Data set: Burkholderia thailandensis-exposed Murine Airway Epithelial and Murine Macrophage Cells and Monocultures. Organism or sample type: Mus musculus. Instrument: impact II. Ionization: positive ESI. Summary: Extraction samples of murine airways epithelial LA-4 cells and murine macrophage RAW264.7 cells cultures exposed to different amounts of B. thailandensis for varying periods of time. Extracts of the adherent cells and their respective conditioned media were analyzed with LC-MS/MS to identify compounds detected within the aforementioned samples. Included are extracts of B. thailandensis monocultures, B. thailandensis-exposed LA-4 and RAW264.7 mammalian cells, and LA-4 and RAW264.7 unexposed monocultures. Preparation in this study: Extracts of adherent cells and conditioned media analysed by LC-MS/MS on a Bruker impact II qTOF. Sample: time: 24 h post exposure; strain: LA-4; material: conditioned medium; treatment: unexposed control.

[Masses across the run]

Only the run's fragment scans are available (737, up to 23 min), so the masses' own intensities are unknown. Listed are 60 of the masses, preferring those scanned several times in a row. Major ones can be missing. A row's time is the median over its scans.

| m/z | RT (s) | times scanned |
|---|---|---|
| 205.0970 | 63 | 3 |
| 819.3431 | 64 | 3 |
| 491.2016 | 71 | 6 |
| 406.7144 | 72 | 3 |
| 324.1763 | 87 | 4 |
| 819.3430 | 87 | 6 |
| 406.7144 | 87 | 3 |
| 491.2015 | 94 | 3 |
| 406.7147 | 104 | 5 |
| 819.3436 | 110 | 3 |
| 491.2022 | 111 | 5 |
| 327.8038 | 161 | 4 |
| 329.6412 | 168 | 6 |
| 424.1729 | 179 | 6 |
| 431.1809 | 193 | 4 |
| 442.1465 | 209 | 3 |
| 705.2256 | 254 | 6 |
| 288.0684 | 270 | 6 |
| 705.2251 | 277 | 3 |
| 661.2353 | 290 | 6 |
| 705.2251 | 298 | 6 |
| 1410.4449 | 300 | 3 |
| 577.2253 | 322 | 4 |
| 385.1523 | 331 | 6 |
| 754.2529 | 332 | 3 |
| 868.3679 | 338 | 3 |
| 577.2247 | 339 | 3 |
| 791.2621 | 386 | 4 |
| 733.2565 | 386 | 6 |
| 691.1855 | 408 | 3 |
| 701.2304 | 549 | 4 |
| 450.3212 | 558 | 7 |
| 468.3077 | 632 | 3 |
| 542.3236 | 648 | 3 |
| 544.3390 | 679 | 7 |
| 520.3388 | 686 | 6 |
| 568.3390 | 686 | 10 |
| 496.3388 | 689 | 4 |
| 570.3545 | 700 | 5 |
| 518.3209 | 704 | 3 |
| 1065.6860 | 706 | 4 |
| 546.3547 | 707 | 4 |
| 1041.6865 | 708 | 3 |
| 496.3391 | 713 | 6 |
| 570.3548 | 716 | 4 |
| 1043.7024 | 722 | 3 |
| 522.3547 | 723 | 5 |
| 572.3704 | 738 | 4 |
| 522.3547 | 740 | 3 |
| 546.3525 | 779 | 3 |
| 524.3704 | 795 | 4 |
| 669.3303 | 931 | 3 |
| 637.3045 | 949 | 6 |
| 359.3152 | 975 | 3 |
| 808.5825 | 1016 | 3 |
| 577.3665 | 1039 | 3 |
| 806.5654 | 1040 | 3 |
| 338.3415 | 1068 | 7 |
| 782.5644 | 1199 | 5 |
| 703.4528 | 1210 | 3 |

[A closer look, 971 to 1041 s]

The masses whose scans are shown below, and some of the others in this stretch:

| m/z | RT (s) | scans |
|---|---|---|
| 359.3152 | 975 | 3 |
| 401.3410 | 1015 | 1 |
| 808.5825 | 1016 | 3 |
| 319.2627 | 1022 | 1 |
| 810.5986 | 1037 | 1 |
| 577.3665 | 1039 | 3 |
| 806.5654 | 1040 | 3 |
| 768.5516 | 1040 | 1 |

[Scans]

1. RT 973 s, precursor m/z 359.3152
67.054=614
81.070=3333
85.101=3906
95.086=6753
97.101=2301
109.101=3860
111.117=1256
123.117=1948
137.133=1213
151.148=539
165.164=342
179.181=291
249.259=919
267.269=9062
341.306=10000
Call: Tentative: MG 18:0 (C21H42O4, [M+H]+). Class: monoacylglycerol.
Peak assignments: 67.054 C5H7+; 81.070 C6H9+; 85.101 C6H13+; 95.086 C7H11+; 97.101 C7H13+; 109.101 C8H13+; 111.117 C8H15+; 123.117 C9H15+; 137.133 C10H17+; 151.148 C11H19+; 165.164 C12H21+; 179.181 C13H23+; 249.259 C18H33+; 267.269 C18H35O+ (loss of C3H8O3); 341.306 C21H41O3+ (loss of H2O)

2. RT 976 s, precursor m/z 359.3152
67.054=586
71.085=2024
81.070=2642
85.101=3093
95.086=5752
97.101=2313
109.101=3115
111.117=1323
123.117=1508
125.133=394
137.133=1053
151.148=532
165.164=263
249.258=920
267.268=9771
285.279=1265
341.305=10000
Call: Tentative: MG 18:0 (C21H42O4, [M+H]+). Belongs to monoacylglycerol.
Peak assignments: 67.054 C5H7+; 71.085 C5H11+; 81.070 C6H9+; 85.101 C6H13+; 95.086 C7H11+; 97.101 C7H13+; 109.101 C8H13+; 111.117 C8H15+; 123.117 C9H15+; 125.133 C9H17+; 137.133 C10H17+; 151.148 C11H19+; 165.164 C12H21+; 249.258 C18H33+; 267.268 C18H35O+ (loss of C3H8O3); 285.279 C18H37O2+ (loss of C3H6O2); 341.305 C21H41O3+ (loss of H2O)

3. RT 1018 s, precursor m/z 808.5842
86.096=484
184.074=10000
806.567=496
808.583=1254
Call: Ion C46H83NO8P+, likely [M+H]+ of C46H82NO8P; structure open. Estimated probability 0.93. Likely class: Glycerophospholipids.
Peak assignments: 86.096 C5H12N+; 184.074 C5H15NO4P+; 808.583 precursor

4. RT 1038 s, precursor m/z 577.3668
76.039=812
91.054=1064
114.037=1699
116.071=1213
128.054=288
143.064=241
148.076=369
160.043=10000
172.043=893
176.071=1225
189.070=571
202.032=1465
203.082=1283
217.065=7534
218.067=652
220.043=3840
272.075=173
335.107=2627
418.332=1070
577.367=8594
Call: Ion C32H53N2O5S+, likely [M+H]+ of C32H52N2O5S; structure open. Estimated probability 0.93.
Ranked candidates for C32H52N2O5S [M+H]+: 0.22 CCCCCCCCCCCCCCCCOC(=O)C(NC(=O)Cc1ccccc1)C1NC(C(=O)O)C(C)(C)S1 (in silico); 0.78 other
Peak assignments: 76.039 C2H6NO2+; 91.054 C7H7+; 114.037 C5H8NS+; 116.071 C5H10NO2+; 172.043 C7H10NO2S+; 176.071 C10H10NO2+; 202.032 C11H8NOS+; 203.082 C11H11N2O2+; 220.043 C11H10NO2S+; 335.107 C16H19N2O4S+; 418.332 C26H44NO3+; 577.367 precursor

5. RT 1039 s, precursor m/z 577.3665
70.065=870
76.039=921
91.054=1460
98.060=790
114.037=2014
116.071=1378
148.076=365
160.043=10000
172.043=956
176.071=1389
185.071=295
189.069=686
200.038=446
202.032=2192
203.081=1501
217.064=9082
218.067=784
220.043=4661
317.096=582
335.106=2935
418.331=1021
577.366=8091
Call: Ion C32H53N2O5S+, likely [M+H]+ of C32H52N2O5S; structure open. Estimated probability 0.93.
Ranked candidates for C32H52N2O5S [M+H]+: 0.22 CCCCCCCCCCCCCCCCOC(=O)C(NC(=O)Cc1ccccc1)C1NC(C(=O)O)C(C)(C)S1 (in silico); 0.78 other
Peak assignments: 70.065 C4H8N+; 76.039 C2H6NO2+; 91.054 C7H7+; 98.060 C5H8NO+; 114.037 C5H8NS+; 116.071 C5H10NO2+; 172.043 C7H10NO2S+; 176.071 C10H10NO2+; 200.038 C8H10NO3S+; 202.032 C11H8NOS+; 203.081 C11H11N2O2+; 220.043 C11H10NO2S+; 335.106 C16H19N2O4S+; 418.331 C26H44NO3+; 577.366 precursor

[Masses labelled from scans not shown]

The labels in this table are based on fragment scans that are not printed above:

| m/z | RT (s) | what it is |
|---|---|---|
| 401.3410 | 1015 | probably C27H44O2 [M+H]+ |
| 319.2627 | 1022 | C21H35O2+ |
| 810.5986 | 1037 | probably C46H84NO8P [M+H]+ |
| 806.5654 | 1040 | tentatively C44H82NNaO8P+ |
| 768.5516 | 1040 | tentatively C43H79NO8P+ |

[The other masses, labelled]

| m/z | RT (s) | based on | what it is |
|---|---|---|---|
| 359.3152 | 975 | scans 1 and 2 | tentatively MG 18:0 or an isomer, C21H42O4 [M+H]+ |
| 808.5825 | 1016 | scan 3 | probably C46H82NO8P [M+H]+ |
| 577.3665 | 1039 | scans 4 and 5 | probably C32H52N2O5S [M+H]+ |